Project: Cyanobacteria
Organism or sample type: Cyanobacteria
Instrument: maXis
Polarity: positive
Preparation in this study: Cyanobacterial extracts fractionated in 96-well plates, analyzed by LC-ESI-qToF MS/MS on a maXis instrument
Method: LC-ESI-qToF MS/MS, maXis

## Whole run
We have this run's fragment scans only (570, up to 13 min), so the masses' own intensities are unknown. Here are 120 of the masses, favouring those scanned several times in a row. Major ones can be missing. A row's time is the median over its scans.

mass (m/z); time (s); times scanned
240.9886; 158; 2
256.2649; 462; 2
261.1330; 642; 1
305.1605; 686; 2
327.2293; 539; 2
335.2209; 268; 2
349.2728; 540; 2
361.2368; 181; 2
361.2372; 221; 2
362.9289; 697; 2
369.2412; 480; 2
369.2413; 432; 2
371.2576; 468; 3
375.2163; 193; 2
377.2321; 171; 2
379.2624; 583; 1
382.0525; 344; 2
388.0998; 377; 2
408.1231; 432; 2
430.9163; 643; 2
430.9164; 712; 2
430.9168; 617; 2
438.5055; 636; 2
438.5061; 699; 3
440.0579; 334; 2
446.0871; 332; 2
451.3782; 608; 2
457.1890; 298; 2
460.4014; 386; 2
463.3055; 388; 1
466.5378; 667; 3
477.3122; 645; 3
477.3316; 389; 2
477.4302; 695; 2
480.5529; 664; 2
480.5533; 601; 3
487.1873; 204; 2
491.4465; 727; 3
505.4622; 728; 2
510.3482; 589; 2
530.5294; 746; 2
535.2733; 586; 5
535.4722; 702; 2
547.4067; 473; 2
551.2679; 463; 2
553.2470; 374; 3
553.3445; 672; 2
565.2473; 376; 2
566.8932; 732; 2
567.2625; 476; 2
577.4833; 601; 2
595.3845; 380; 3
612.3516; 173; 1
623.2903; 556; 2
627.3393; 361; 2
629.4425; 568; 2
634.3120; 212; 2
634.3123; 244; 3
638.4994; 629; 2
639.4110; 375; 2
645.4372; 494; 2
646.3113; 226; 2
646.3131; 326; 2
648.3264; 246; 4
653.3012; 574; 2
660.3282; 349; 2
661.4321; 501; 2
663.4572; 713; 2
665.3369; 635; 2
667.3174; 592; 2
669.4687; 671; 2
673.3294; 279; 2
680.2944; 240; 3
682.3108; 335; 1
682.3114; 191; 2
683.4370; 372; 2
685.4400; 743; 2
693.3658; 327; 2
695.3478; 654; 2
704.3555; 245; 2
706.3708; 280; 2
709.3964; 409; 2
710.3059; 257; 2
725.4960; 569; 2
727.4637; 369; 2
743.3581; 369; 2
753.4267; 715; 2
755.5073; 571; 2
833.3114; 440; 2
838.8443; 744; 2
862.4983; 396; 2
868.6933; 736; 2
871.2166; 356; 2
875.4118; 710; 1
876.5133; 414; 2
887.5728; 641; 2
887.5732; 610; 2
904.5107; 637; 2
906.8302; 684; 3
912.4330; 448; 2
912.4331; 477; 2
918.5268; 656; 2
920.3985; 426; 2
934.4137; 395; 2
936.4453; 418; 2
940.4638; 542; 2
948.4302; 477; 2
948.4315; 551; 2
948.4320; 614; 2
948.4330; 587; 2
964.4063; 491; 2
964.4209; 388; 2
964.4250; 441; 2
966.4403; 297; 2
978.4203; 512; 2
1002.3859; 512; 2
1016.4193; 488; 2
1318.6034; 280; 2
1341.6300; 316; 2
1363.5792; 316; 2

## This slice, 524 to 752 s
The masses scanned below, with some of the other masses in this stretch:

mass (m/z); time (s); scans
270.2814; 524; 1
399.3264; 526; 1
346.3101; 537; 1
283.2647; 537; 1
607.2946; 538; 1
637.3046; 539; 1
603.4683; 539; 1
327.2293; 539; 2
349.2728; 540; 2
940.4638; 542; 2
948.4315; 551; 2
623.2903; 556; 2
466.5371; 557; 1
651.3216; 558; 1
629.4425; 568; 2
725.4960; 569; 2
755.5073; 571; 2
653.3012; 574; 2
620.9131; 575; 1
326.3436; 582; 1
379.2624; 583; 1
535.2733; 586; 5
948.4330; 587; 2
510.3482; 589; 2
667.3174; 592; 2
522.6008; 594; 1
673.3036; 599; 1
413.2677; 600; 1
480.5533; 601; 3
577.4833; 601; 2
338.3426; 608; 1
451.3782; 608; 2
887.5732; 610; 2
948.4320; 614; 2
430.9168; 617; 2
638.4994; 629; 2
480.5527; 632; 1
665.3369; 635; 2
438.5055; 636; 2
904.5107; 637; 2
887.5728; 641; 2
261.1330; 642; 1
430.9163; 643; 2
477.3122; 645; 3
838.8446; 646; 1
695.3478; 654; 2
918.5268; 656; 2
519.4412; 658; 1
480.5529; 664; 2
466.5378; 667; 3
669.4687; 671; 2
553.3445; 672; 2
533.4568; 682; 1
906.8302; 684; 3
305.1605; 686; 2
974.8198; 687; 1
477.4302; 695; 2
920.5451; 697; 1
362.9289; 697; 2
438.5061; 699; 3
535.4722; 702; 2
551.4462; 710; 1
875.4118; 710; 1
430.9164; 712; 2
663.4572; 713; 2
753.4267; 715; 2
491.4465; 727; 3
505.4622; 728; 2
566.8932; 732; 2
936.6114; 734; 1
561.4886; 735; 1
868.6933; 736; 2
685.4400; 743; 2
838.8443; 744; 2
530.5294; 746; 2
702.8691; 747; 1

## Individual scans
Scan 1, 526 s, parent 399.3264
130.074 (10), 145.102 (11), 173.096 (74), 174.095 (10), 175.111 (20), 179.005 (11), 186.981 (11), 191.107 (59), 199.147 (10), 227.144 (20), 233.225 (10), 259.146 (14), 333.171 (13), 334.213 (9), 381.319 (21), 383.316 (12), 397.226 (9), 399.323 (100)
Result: Ion formula C27H43O2+; adduct and structure open.
Peak formulas, by exact mass: m/z 145.102 C11H13+ | m/z 173.096 C12H13O+ | m/z 175.111 C12H15O+ | m/z 191.107 C12H15O2+ | m/z 199.147 C15H19+ | m/z 227.144 C16H19O+ | m/z 233.225 C17H29+ | m/z 381.319 C27H41O+ | m/z 399.323 C27H43O2+ (precursor)

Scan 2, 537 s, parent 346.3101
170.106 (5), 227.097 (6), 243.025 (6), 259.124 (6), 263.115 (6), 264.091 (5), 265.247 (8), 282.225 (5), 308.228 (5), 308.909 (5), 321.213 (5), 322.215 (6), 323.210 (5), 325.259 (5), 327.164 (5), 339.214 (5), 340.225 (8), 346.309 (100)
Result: Tentative composition C23H40NO+. A better scan would help confirm this.

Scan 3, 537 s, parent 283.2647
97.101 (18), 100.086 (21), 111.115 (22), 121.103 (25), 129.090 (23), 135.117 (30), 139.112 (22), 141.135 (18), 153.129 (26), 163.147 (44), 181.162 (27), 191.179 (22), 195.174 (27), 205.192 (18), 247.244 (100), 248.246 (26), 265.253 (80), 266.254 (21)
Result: Ion formula C18H35O2+; adduct and structure open.
Peak formulas, by exact mass: m/z 97.101 C7H13+ | m/z 111.115 C8H15+ | m/z 121.103 C9H13+ | m/z 129.090 C7H13O2+ | m/z 135.117 C10H15+ | m/z 139.112 C9H15O+ | m/z 153.129 C10H17O+ | m/z 195.174 C13H23O+ | m/z 247.244 C18H31+ | m/z 265.253 C18H33O+

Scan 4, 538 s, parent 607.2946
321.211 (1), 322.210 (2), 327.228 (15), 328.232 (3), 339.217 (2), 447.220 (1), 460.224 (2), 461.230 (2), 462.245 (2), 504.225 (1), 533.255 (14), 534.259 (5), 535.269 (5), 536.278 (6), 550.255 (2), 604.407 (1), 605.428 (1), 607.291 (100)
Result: Tentative composition C36H39N4O5+. This ion alone may not settle the call.
Peak formulas, by exact mass: m/z 322.210 C17H28N3O3+ | m/z 462.245 C32H32NO2+ | m/z 504.225 C32H30N3O3+ | m/z 533.255 C33H33N4O3+ | m/z 535.269 C33H35N4O3+ | m/z 536.278 C35H38NO4+ | m/z 550.255 C35H36NO5+ | m/z 607.291 C36H39N4O5+ (precursor)

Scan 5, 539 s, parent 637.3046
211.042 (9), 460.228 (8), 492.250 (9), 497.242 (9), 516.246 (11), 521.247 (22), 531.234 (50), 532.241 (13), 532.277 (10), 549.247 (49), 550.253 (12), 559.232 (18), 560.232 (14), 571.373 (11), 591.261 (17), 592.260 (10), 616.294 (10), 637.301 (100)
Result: Tentative composition C33H51O8P2+. A better scan would help confirm this.

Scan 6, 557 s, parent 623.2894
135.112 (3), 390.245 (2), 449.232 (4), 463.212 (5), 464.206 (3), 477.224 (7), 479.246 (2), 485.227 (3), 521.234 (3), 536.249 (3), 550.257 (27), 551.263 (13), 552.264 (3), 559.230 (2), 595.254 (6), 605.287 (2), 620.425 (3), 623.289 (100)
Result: C36H39N4O6+; most likely C36H38N4O6 as [M+H]+. No structure assigned. Class: Tetrapyrroles and derivatives. A better scan would help confirm this.
Peak formulas, by exact mass: m/z 135.112 C5H15N2O2+ | m/z 390.245 C26H32NO2+ | m/z 550.257 C35H36NO5+ | m/z 551.263 C33H35N4O4+ | m/z 559.230 C34H31N4O4+ | m/z 595.254 C34H35N4O6+ | m/z 623.289 C36H39N4O6+ (precursor)

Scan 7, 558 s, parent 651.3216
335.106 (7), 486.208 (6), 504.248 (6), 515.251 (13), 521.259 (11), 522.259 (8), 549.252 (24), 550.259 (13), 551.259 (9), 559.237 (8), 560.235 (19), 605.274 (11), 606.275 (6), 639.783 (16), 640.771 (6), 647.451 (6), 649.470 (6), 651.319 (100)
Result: C38H43N4O6+; most likely C38H42N4O6 as [M+H]+. No structure assigned. A better scan would help confirm this.
Peak formulas, by exact mass: m/z 515.251 C31H35N2O5+ | m/z 549.252 C33H33N4O4+ | m/z 550.259 C35H36NO5+ | m/z 605.274 C36H37N4O5+ | m/z 651.319 C38H43N4O6+ (precursor)

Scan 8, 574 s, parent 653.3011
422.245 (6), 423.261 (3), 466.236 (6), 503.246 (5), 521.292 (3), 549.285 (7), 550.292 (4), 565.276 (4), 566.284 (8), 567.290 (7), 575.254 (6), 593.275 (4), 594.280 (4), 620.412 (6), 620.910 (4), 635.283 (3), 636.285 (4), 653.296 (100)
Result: C37H41N4O7+; most likely C37H40N4O7 as [M+H]+. No structure assigned. A better scan would help confirm this.
Peak formulas, by exact mass: m/z 565.276 C34H37N4O4+ | m/z 593.275 C35H37N4O5+ | m/z 635.283 C37H39N4O6+ | m/z 653.296 C37H41N4O7+ (precursor)

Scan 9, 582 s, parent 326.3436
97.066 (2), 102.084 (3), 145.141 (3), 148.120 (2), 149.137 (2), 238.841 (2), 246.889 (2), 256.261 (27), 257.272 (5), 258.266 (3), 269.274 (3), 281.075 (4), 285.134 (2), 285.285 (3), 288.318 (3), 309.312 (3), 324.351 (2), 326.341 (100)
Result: [M+H]+ of C21H43NO; a weak lead is amylamine-C16:0, CCCCCCCCCCCCCCCC(=O)NCCCCC or something close to it.
Peak formulas, by exact mass: m/z 97.066 C6H9O+ | m/z 256.261 C16H34NO+ | m/z 309.312 C21H41O+ | m/z 326.341 C21H44NO+ (precursor)

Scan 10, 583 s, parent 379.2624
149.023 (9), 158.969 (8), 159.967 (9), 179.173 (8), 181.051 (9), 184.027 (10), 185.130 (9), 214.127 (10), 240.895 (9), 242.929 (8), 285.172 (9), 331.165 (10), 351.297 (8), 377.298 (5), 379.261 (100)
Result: Tentative composition C24H36NaO2+. This ion alone may not settle the call.

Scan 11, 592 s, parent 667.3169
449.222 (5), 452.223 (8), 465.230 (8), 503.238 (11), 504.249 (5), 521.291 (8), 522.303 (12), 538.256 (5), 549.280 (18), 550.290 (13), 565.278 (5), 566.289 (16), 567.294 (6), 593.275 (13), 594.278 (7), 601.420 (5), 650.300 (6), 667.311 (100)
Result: C38H43N4O7+; most likely C38H42N4O7 as [M+H]+. No structure assigned. A better scan would help confirm this.
Peak formulas, by exact mass: m/z 522.303 C35H40NO3+ | m/z 565.278 C34H37N4O4+ | m/z 593.275 C35H37N4O5+ | m/z 594.278 C37H40NO6+ | m/z 667.311 C38H43N4O7+ (precursor)
Chance of each structure for C38H42N4O7 [M+H]+: C=Cc1c(C)c2cc3nc(c4c5nc(cc6[nH]c(cc1[nH]2)c(C)c6CC)C(C)=C5C(=O)OC4(O)C(=O)OCC)C(CCC(=O)OCC)C3C: 36% | COC(=O)CCC1=C(C)C2=NC1=CC1=NC(=Cc3[nH]c(c(=C(C)O)c3C)=CC3=NC(=C2)C(CCC(=O)OC)=C3C)C(C)=C1CCC(=O)OC: 5% | CCOC(=O)CC(O)=c1c(C)c2[nH]c1=CC1=NC(=CC3=NC(=CC4=NC(=C2)C(C)=C4CCC(=O)OC)C(CCC(=O)OC)=C3C)C(C)=C1C: 3% | none of these: 56%

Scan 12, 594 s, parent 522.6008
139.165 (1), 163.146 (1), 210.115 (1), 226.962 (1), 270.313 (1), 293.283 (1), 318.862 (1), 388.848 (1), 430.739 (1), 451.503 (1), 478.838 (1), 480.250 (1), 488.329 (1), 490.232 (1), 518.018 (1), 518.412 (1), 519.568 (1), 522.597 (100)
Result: Tentative composition C36H76N+. A better scan would help confirm this.

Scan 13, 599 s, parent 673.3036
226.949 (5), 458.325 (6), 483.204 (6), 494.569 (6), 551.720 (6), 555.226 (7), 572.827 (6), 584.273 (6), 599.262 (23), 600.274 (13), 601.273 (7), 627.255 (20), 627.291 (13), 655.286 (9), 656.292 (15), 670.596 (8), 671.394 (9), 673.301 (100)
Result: C38H42N4NaO6+; most likely C38H42N4O6 as [M+Na]+. No structure assigned. A better scan would help confirm this.
Peak formulas, by exact mass: m/z 600.274 C37H39NNaO5+ | m/z 627.255 C36H36N4NaO5+ | m/z 627.291 C37H40N4NaO4+ | m/z 655.286 C38H40N4NaO5+ | m/z 673.301 C38H42N4NaO6+ (precursor)

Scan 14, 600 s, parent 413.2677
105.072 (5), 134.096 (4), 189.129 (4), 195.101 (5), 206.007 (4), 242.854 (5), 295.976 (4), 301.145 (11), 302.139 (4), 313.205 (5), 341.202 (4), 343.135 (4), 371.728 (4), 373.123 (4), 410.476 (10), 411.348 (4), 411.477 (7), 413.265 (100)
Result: Tentative composition C24H38NaO4+. A better scan would help confirm this.

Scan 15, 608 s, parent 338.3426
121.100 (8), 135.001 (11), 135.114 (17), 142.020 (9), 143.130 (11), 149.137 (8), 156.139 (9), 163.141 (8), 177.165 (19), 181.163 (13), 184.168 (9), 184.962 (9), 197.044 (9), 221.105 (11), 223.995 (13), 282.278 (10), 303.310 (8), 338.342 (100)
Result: Ion formula C22H44NO+; adduct and structure open. A better scan would help confirm this.

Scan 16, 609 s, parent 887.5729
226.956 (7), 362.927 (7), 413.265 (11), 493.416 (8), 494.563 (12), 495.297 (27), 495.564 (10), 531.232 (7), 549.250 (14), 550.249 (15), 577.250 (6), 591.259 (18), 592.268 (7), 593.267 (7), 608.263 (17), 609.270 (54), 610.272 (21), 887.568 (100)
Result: Tentative composition C55H75N4O6+.
Peak formulas, by exact mass: m/z 531.232 C34H31N2O4+ | m/z 549.250 C33H33N4O4+ | m/z 577.250 C34H33N4O5+ | m/z 591.259 C35H35N4O5+ | m/z 592.268 C37H38NO6+ | m/z 593.267 C36H37N2O6+ | m/z 609.270 C35H37N4O6+ | m/z 887.568 C55H75N4O6+ (precursor)
Chance of each structure for C55H74N4O6 [M+H]+: Bacteriochlorophyll B, CC=C1c2cc3[nH]c4c(c3C)C(=O)C(C(=O)OC)c4c3nc(cc4[nH]c(cc(n2)C1C)c(C(C)=O)c4C)C(C)C3CCC(=O)OCC=C(C)CCCC(C)CCCC(C)CCCC(C)C: 19% | C=Cc1c2[nH]c(c1C)C=C1NC(=C3c4[nH]c(c(C)c4C(=O)C3C(=O)OC)C=c3[nH]c(c(C=O)c3CC)=C2)C(CCC(=O)OCC=C(C)CCCC(C)CCCC(C)CCCC(C)C)C1C: 6% | none of these: 75%

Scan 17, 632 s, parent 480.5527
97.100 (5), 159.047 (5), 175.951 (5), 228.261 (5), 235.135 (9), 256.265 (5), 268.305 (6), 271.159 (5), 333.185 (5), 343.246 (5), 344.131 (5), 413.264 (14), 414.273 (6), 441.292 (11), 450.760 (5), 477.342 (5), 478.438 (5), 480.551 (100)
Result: Tentative composition C33H70N+. A better scan would help confirm this.

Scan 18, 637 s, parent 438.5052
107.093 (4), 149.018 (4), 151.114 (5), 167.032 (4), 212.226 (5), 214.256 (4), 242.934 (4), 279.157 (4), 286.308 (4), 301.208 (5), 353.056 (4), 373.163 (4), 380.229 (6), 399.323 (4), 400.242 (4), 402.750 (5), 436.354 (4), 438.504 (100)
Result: Tentative composition C30H64N+. A better scan would help confirm this.

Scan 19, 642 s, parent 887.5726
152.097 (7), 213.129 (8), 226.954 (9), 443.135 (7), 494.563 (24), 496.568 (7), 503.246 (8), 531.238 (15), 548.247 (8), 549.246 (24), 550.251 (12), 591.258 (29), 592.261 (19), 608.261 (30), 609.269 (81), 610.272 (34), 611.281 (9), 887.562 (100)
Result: Tentative composition C55H75N4O6+.
Peak formulas, by exact mass: m/z 213.129 C15H17O+ | m/z 531.238 C33H31N4O3+ | m/z 548.247 C35H34NO5+ | m/z 549.246 C33H33N4O4+ | m/z 591.258 C35H35N4O5+ | m/z 609.269 C35H37N4O6+ | m/z 611.281 C35H39N4O6+ | m/z 887.562 C55H75N4O6+ (precursor)
Chance of each structure for C55H74N4O6 [M+H]+: Bacteriochlorophyll B, CC=C1c2cc3[nH]c4c(c3C)C(=O)C(C(=O)OC)c4c3nc(cc4[nH]c(cc(n2)C1C)c(C(C)=O)c4C)C(C)C3CCC(=O)OCC=C(C)CCCC(C)CCCC(C)CCCC(C)C: 15% | C=Cc1c2[nH]c(c1C)C=C1NC(=C3c4[nH]c(c(C)c4C(=O)C3C(=O)OC)C=c3[nH]c(c(C=O)c3CC)=C2)C(CCC(=O)OCC=C(C)CCCC(C)CCCC(C)CCCC(C)C)C1C: 6% | C=Cc1c(=CO)c2cc3nc(c4c5nc(cc6[nH]c(cc1[nH]2)c(C)c6CC)=C(C)C5=C(O)C4C(=O)OC)C(CCC(=O)OCC=C(C)CCCC(C)CCCC(C)CCCC(C)C)C3C: 4% | none of these: 75%

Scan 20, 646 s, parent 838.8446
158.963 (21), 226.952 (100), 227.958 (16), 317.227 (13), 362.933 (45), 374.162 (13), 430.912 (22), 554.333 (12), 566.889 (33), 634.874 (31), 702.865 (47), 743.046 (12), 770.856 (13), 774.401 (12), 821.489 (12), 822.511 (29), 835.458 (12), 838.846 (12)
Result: Likely salt cluster ion: C12H8O20F6Na11+. A better scan would help confirm this.

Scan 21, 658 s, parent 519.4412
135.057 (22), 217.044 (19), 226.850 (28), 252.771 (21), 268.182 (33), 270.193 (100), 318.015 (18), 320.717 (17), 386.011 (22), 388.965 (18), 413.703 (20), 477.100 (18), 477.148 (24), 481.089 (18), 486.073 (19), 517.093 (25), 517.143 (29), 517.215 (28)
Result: Tentative composition C33H59O4+. This ion alone may not settle the call.

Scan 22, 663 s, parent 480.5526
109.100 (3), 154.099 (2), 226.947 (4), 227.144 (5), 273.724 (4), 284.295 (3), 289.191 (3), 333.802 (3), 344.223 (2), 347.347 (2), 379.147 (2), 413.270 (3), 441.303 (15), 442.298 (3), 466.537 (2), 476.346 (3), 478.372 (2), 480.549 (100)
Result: Tentative composition C33H70N+. A better scan would help confirm this.

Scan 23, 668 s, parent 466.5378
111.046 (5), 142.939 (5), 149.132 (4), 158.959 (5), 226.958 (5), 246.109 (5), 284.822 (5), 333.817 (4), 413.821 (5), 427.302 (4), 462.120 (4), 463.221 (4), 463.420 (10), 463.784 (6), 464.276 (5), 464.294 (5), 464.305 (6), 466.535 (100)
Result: Tentative composition C32H68N+. A better scan would help confirm this.

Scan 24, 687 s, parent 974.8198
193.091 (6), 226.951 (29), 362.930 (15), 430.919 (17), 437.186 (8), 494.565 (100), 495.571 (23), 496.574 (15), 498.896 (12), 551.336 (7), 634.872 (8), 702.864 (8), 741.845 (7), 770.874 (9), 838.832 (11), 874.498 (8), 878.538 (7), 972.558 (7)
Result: Tentative composition C63H108NO6+.

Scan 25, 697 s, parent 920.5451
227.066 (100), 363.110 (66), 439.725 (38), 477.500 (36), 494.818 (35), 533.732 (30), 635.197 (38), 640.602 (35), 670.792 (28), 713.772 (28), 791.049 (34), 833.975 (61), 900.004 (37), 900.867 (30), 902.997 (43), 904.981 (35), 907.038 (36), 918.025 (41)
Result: Tentative composition C47H85O13P2+. What was isolated is the M+1 isotope of that ion.

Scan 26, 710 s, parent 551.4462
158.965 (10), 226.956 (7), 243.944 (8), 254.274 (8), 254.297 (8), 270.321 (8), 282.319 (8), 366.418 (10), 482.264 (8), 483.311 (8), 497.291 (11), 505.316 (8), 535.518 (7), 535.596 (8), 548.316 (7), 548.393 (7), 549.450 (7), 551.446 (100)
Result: Tentative composition C32H64KO4+. This ion alone may not settle the call.

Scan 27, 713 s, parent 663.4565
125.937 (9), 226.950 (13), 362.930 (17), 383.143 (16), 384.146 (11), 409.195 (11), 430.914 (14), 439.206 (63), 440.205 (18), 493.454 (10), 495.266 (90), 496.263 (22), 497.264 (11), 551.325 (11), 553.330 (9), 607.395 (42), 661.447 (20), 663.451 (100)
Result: C42H64O4P+; most likely C42H63O4P as [M+H]+. No structure assigned.
Peak formulas, by exact mass: m/z 383.143 C22H24O4P+ | m/z 409.195 C25H30O3P+ | m/z 439.206 C26H32O4P+ | m/z 495.266 C30H40O4P+ | m/z 551.325 C34H48O4P+ | m/z 607.395 C38H56O4P+
Chance of each structure for C42H63O4P [M+H]+: Tris(2,4-di-tert-butylphenyl)phosphate, CC(C)(C)c1ccc(OP(=O)(Oc2ccc(C(C)(C)C)cc2C(C)(C)C)Oc2ccc(C(C)(C)C)cc2C(C)(C)C)c(C(C)(C)C)c1: 22% | CC(C)(C)c1cc(OP(=O)(Oc2ccc(C(C)(C)C)cc2C(C)(C)C)Oc2ccc(C(C)(C)C)cc2C(C)(C)C)cc(C(C)(C)C)c1: 4% | none of these: 74%

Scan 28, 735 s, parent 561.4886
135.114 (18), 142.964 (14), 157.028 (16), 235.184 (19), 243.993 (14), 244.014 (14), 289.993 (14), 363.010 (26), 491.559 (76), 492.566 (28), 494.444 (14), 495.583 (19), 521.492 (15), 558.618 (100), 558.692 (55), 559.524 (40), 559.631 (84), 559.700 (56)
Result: Tentative composition C34H66NaO4+. This ion alone may not settle the call. Much of the strong signal is not assigned to this ion.

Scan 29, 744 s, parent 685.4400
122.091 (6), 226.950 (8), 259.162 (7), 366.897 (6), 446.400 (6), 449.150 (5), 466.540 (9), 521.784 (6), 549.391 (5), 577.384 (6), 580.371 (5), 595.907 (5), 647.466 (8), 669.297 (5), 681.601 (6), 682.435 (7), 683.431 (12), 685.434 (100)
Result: Tentative composition C42H63NaO4P+. This ion alone may not settle the call.

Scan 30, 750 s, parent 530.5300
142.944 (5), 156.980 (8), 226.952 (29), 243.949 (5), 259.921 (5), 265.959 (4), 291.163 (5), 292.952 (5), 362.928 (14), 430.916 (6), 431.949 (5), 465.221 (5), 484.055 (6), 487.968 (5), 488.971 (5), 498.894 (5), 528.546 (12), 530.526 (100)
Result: Tentative composition C34H69NNaO+. This ion alone may not settle the call.

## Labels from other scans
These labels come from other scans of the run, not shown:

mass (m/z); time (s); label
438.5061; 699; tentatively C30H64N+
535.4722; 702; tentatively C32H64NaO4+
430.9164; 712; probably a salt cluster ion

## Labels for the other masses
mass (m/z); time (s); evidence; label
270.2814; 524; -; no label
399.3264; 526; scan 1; C27H43O2+
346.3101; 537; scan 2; tentatively C23H40NO+
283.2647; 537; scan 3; C18H35O2+
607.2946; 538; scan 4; tentatively C36H39N4O5+
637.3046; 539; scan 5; tentatively C33H51O8P2+
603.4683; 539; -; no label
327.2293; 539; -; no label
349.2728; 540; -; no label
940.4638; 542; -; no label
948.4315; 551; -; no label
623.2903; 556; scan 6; probably C36H38N4O6 [M+H]+
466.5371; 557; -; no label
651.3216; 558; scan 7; probably C38H42N4O6 [M+H]+
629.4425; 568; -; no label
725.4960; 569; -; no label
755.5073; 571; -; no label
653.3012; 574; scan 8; probably C37H40N4O7 [M+H]+
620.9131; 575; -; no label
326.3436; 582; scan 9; tentatively amylamine-C16:0 or an isomer, C21H43NO [M+H]+, usually a lab contaminant
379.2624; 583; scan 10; tentatively C24H36NaO2+
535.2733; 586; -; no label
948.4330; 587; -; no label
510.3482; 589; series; likely an ethoxylated polymer, one of a series with steps of C2H4O
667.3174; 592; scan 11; probably C38H42N4O7 [M+H]+
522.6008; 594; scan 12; tentatively C36H76N+
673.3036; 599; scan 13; probably C38H42N4O6 [M+Na]+
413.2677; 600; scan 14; tentatively C24H38NaO4+
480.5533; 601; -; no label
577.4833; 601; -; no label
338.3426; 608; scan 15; probably C22H44NO+
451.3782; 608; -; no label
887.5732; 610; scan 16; tentatively C55H75N4O6+
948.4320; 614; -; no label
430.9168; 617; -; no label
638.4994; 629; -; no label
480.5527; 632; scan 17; tentatively C33H70N+
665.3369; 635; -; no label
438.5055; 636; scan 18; tentatively C30H64N+
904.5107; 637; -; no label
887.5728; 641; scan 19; tentatively C55H75N4O6+
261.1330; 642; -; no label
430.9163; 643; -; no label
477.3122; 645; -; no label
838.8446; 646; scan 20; probably a salt cluster ion
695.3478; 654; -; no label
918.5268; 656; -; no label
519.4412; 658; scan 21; tentatively C33H59O4+
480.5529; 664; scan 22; tentatively C33H70N+
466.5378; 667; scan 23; tentatively C32H68N+
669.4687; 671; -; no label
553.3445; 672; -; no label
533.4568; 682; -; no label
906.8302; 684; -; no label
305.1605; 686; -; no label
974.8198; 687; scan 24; tentatively C63H108NO6+
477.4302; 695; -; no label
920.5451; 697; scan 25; perhaps an isotope peak of C47H85O13P2+
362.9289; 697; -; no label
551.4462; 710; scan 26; tentatively C32H64KO4+
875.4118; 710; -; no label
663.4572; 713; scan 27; probably C42H63O4P [M+H]+
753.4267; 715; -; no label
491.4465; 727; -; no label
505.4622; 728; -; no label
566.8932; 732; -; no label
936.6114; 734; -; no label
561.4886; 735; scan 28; tentatively C34H66NaO4+ (the spectrum may be mixed)
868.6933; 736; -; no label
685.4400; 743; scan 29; tentatively C42H63NaO4P+
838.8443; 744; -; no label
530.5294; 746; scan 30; tentatively C34H69NNaO+
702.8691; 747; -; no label